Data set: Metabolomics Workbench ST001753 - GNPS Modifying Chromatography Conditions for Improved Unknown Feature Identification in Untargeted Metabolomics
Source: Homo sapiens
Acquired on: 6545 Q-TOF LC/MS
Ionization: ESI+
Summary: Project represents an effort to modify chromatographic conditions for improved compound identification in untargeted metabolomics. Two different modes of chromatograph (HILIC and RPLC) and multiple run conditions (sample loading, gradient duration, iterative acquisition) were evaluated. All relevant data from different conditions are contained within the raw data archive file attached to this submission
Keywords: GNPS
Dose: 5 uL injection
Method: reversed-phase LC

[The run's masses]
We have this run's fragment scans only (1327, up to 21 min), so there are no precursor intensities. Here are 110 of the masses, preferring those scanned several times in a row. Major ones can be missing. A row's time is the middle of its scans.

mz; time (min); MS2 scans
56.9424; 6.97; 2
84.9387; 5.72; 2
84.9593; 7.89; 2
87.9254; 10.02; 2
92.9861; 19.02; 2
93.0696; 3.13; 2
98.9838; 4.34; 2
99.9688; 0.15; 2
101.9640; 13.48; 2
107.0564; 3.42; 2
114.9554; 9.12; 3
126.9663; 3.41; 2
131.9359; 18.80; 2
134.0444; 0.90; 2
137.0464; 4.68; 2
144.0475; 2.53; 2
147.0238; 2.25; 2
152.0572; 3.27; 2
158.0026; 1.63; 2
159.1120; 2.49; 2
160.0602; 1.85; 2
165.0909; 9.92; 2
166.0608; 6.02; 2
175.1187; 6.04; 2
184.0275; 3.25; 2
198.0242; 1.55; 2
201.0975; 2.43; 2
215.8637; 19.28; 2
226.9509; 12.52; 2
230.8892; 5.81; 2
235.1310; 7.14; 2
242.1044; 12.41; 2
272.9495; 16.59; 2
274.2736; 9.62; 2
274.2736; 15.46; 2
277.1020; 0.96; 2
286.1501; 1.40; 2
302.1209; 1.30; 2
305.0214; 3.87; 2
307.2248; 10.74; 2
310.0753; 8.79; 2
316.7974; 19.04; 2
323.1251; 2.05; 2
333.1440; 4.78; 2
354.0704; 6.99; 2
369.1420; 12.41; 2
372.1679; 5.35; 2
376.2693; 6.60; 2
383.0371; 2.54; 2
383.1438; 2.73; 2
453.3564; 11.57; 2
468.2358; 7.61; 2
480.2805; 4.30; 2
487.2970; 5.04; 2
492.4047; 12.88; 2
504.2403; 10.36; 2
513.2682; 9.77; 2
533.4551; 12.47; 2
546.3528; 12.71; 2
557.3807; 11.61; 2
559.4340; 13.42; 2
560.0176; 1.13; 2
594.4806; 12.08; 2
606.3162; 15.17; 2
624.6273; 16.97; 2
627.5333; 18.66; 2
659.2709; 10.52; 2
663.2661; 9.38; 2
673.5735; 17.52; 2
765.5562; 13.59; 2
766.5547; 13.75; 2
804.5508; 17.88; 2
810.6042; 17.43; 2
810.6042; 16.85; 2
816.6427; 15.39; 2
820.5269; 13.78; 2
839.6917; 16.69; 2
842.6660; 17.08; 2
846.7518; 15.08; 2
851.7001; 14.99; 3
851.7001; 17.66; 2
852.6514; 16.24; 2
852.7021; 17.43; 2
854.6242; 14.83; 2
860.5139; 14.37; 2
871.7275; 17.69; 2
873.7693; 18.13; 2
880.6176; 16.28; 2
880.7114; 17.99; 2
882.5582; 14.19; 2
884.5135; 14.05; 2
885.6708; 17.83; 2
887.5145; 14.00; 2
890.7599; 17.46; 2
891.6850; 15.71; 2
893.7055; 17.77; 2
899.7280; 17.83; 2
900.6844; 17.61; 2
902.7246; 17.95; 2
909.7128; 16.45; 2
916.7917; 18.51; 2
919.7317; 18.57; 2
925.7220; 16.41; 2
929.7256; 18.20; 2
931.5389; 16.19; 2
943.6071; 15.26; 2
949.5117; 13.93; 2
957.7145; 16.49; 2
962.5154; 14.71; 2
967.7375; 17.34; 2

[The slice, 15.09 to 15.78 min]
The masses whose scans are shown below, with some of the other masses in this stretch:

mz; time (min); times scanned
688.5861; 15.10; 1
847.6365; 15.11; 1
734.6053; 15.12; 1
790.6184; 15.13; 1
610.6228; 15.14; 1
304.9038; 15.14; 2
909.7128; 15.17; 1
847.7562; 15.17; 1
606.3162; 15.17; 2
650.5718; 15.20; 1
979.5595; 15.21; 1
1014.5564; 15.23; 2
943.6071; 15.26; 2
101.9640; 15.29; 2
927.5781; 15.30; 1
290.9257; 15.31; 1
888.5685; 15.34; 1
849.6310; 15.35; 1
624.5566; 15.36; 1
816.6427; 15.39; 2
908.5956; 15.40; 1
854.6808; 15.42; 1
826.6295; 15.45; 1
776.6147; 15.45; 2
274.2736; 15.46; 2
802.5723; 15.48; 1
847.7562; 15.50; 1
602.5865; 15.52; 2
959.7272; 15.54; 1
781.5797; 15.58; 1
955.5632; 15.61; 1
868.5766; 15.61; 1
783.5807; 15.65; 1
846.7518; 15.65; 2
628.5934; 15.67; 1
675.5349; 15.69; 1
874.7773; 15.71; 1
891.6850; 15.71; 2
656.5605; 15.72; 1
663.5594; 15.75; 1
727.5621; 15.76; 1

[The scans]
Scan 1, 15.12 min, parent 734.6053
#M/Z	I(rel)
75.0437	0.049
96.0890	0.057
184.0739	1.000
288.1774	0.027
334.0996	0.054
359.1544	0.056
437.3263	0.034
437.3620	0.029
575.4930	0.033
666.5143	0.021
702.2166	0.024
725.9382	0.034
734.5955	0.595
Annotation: Lipid: PC O-33:0 (C41H84NO7P, [M+H]+). Sum composition; the individual chains are not resolved.
Peak formulas, by exact mass: m/z 75.0437 C3H7O2+ | m/z 184.0739 C5H15NO4P+

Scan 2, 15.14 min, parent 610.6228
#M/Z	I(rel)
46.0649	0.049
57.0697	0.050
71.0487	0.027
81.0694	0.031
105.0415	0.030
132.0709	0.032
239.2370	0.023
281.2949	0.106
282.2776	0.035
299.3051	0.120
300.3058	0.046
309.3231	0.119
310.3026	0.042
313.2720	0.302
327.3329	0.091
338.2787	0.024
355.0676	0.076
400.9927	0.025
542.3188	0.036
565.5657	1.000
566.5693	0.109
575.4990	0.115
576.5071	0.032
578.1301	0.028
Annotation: Tentative formulas, best first: C38H80N3O2+, score 0.12. Mass differences fit C2H7N to 565.5657. Small ions: 57.0697 C4H9+.

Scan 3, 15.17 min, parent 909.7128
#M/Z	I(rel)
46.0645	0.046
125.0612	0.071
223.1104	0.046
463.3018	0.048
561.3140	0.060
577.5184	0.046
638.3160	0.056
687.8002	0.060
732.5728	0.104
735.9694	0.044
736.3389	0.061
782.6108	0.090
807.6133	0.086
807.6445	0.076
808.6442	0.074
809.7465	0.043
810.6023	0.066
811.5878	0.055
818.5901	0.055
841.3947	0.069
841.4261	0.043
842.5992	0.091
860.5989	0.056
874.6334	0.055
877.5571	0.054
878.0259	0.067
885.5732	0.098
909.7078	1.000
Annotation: Small ions: 46.0645 C2H8N+.

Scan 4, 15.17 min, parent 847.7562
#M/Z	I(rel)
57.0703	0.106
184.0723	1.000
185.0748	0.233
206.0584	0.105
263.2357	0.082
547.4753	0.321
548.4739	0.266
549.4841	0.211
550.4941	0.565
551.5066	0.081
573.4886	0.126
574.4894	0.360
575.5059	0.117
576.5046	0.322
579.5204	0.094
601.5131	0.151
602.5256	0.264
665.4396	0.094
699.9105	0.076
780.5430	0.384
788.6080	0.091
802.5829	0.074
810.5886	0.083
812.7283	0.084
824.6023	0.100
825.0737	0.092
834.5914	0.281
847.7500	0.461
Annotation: Small ions: 57.0703 C4H9+.

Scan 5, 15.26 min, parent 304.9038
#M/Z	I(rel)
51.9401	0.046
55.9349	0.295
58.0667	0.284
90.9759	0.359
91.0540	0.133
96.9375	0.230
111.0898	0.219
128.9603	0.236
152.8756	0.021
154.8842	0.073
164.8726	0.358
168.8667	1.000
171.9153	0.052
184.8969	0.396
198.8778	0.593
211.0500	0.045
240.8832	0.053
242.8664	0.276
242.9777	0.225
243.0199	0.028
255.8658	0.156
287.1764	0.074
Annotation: Reads as inorganic or metal-containing ion. Confidence 0.80.

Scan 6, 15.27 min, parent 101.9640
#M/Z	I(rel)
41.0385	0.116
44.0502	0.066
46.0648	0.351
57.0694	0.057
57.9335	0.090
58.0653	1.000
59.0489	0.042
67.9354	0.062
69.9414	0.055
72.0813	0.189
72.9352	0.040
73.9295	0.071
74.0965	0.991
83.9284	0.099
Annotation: Unknown.

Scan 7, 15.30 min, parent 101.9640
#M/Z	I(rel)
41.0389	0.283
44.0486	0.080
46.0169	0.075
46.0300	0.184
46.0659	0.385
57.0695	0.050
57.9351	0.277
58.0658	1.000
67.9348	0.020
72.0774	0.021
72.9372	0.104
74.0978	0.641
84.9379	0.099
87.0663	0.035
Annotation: Not annotated.

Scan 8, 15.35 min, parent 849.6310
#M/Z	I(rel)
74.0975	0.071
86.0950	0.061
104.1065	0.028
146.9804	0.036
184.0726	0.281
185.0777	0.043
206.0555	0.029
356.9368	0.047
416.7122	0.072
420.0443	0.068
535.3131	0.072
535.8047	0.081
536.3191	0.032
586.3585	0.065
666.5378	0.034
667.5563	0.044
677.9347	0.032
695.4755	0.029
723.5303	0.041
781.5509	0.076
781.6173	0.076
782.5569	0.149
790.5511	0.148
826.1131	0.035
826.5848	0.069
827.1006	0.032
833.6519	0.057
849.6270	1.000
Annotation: Small ions: 104.1065 C5H14NO+, 74.0975 C4H12N+.

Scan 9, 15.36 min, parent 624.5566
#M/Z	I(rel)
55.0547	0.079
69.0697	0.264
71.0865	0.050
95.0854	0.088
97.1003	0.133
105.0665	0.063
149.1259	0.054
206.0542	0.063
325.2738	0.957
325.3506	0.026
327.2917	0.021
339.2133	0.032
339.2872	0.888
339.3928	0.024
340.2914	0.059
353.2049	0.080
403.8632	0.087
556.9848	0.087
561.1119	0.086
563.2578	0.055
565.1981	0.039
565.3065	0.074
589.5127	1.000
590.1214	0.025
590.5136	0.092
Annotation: Lipid: DG 17:1_18:1 (C38H70O5, [M+NH4]+). Double-bond positions are not determined.
Peak formulas, by exact mass: m/z 55.0547 C4H7+ | m/z 69.0697 C5H9+ | m/z 71.0865 C5H11+ | m/z 95.0854 C7H11+ | m/z 97.1003 C7H13+ | m/z 325.2738 C20H37O3+ | m/z 339.2872 C21H39O3+

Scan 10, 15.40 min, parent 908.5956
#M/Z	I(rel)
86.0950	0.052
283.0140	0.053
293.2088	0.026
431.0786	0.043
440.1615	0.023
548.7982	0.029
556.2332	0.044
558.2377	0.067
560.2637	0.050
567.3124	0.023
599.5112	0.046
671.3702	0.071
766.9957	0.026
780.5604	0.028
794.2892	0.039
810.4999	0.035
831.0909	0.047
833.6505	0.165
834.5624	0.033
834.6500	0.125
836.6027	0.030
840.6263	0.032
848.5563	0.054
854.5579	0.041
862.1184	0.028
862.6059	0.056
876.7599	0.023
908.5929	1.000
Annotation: Mass differences fit 3 H2O to 854.5579.

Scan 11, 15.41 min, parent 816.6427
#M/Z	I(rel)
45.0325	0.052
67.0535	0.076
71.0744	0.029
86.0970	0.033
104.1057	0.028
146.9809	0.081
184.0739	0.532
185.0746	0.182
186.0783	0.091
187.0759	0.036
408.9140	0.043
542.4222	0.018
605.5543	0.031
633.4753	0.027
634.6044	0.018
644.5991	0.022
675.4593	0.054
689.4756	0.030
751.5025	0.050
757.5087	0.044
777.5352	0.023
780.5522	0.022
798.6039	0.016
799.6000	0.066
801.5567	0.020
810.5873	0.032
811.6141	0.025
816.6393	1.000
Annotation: Small ions: 104.1057 C5H14NO+, 86.0970 C5H12N+, 45.0325 C2H5O+.

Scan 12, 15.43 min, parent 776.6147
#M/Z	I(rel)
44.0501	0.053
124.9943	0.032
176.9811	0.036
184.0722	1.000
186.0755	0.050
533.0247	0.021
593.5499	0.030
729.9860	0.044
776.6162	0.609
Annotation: [M+H]+ of PC 35:0, C43H86NO8P (rule-based lipid annotation).
Peak formulas, by exact mass: m/z 44.0501 C2H6N+ | m/z 184.0722 C5H15NO4P+ | m/z 776.6162 precursor

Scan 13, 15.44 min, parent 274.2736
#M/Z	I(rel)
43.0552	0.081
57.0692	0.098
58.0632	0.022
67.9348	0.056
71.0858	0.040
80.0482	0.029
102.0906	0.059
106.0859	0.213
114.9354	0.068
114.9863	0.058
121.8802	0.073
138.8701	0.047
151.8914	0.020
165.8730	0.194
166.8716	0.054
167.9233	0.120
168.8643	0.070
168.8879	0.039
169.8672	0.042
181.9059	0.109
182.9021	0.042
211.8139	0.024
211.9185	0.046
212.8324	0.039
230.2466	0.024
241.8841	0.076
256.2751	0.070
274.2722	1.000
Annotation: Ion formula probably C16H36NO2+.

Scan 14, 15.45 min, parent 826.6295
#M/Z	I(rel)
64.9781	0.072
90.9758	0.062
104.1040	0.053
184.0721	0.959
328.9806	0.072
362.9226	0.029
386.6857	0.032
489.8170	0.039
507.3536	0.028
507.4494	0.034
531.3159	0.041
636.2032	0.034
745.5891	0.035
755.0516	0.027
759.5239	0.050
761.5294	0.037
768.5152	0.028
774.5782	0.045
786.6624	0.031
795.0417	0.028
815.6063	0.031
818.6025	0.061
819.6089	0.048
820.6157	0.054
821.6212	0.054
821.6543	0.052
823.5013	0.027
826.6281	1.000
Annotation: Ion formula probably C47H89NO8P+. Confidence 0.74. Class: Glycerophospholipids.
Peak formulas, by exact mass: m/z 184.0721 C5H15NO4P+ | m/z 774.5782 C46H81NO6P+ | m/z 826.6281 precursor

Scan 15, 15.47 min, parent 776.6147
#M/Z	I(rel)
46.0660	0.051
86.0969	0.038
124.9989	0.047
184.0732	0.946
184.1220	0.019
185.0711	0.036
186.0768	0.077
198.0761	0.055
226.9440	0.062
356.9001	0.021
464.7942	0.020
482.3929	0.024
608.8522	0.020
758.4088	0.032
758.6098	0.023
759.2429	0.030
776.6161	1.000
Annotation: PC 35:0, C43H86NO8P, [M+H]+; phosphatidylcholine by its class-specific fragments.
Peak formulas, by exact mass: m/z 46.0660 C2H8N+ | m/z 86.0969 C5H12N+ | m/z 124.9989 C2H6O4P+ | m/z 184.0732 C5H15NO4P+ | m/z 186.0768 C8H12NO4+ | m/z 198.0761 C9H12NO4+ | m/z 776.6161 precursor

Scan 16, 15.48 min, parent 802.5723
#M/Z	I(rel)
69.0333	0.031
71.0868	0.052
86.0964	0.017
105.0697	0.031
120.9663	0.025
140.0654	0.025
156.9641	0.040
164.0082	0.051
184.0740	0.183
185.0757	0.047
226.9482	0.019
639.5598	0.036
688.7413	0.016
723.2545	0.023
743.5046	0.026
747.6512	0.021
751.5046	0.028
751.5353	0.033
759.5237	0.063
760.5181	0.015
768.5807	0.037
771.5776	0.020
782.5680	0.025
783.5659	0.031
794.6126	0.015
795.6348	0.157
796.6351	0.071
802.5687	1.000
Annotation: Mass differences fit HF to 782.5680, H2S to 768.5807. Small ions: 105.0697 C8H9+, 86.0964 C5H12N+.

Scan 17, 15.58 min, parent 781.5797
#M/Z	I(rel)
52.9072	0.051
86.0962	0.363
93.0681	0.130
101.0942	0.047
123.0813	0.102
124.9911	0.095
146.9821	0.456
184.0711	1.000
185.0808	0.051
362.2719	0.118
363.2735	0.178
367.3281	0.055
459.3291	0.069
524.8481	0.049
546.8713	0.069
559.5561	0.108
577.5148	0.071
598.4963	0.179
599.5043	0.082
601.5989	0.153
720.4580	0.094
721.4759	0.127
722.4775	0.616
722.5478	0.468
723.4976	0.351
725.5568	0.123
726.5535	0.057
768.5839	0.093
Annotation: Small ions: 123.0813 C8H11O+, 86.0962 C5H12N+.

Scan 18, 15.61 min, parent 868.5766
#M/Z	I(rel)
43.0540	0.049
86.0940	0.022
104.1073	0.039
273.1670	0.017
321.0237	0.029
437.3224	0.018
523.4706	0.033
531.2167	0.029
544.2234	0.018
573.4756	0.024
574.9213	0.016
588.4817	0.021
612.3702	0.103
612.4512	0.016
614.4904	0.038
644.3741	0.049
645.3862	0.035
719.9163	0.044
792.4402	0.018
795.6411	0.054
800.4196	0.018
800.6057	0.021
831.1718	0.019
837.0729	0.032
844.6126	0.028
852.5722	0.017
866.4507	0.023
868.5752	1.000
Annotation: Small ions: 104.1073 C5H14NO+, 43.0540 C3H7+.

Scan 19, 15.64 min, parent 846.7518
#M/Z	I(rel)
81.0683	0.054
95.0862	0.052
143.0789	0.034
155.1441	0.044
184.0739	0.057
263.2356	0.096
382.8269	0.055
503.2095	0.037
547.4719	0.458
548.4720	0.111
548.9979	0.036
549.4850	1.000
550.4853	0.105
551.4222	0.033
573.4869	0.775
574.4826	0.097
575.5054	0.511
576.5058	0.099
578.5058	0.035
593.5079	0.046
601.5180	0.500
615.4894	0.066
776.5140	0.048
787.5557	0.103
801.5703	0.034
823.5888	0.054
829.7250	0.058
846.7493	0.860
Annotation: Level 3: TG 50:3 | C53H96O6 | [M+NH4]+. Sum composition; the individual chains are not resolved.
Peak formulas, by exact mass: m/z 95.0862 C7H11+ | m/z 263.2356 C18H31O+ | m/z 547.4719 C35H63O4+ | m/z 549.4850 C35H65O4+ | m/z 550.4853 C34H64NO4+ | m/z 573.4869 C37H65O4+ | m/z 574.4826 C36H64NO4+ | m/z 575.5054 C37H67O4+ | m/z 601.5180 C39H69O4+ | m/z 829.7250 C53H97O6+ (NH3 lost) | m/z 846.7493 precursor

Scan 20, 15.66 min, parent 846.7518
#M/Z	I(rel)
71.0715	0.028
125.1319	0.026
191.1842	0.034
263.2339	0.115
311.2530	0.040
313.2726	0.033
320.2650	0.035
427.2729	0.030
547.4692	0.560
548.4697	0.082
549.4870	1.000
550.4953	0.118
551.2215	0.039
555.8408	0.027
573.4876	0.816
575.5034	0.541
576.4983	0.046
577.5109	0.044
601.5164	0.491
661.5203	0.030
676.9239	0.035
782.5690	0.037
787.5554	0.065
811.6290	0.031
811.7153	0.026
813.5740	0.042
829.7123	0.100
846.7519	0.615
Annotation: Lipid: TG 50:3 (C53H96O6, [M+NH4]+). Only the total of carbons and double bonds is known.
Peak formulas, by exact mass: m/z 547.4692 C35H63O4+ | m/z 549.4870 C35H65O4+ | m/z 573.4876 C37H65O4+ | m/z 575.5034 C37H67O4+ | m/z 576.4983 C36H66NO4+ | m/z 601.5164 C39H69O4+ | m/z 846.7519 precursor

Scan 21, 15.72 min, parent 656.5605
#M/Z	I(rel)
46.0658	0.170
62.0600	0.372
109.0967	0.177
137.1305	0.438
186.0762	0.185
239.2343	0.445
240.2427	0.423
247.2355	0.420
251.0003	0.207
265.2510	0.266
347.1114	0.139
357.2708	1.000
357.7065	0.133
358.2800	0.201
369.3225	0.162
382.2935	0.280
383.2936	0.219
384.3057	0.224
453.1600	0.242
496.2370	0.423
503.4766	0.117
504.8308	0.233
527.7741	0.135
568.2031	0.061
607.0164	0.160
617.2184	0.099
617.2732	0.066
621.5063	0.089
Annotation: Small ions: 62.0600 C2H8NO+, 46.0658 C2H8N+.

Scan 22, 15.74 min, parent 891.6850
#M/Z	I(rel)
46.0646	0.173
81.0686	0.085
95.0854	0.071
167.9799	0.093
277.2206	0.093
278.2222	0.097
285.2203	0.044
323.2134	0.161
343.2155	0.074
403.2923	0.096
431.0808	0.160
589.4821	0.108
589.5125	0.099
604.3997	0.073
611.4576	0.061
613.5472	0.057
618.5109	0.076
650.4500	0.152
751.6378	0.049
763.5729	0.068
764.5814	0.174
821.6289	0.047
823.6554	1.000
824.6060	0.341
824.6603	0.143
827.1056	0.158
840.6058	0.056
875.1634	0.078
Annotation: Small ions: 95.0854 C7H11+, 46.0646 C2H8N+.

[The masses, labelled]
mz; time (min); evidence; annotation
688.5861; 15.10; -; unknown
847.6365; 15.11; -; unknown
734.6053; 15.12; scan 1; PC O-33:0, C41H84NO7P [M+H]+
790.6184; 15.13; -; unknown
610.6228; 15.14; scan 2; unknown
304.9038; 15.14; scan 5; probably an inorganic or metal-containing ion
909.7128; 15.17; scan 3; unknown
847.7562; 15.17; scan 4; unknown
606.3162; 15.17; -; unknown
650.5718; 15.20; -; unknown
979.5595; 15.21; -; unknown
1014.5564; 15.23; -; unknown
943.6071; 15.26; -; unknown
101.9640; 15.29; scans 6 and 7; unknown
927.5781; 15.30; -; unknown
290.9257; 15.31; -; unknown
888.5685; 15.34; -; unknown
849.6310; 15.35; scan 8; unknown
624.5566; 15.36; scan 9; DG 17:1_18:1, C38H70O5 [M+NH4]+
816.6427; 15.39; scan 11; unknown
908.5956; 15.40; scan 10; unknown
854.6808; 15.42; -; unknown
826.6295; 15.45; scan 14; tentatively C47H89NO8P+
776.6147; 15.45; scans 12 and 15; PC 35:0, C43H86NO8P [M+H]+
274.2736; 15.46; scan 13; tentatively C16H36NO2+
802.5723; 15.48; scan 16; unknown
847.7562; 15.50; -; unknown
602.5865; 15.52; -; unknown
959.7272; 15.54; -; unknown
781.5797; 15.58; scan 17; unknown
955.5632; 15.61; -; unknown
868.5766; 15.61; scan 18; unknown
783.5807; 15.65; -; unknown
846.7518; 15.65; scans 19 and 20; TG 50:3, C53H96O6 [M+NH4]+
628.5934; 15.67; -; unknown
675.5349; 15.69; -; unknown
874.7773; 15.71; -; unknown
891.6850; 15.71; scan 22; unknown
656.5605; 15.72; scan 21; unknown
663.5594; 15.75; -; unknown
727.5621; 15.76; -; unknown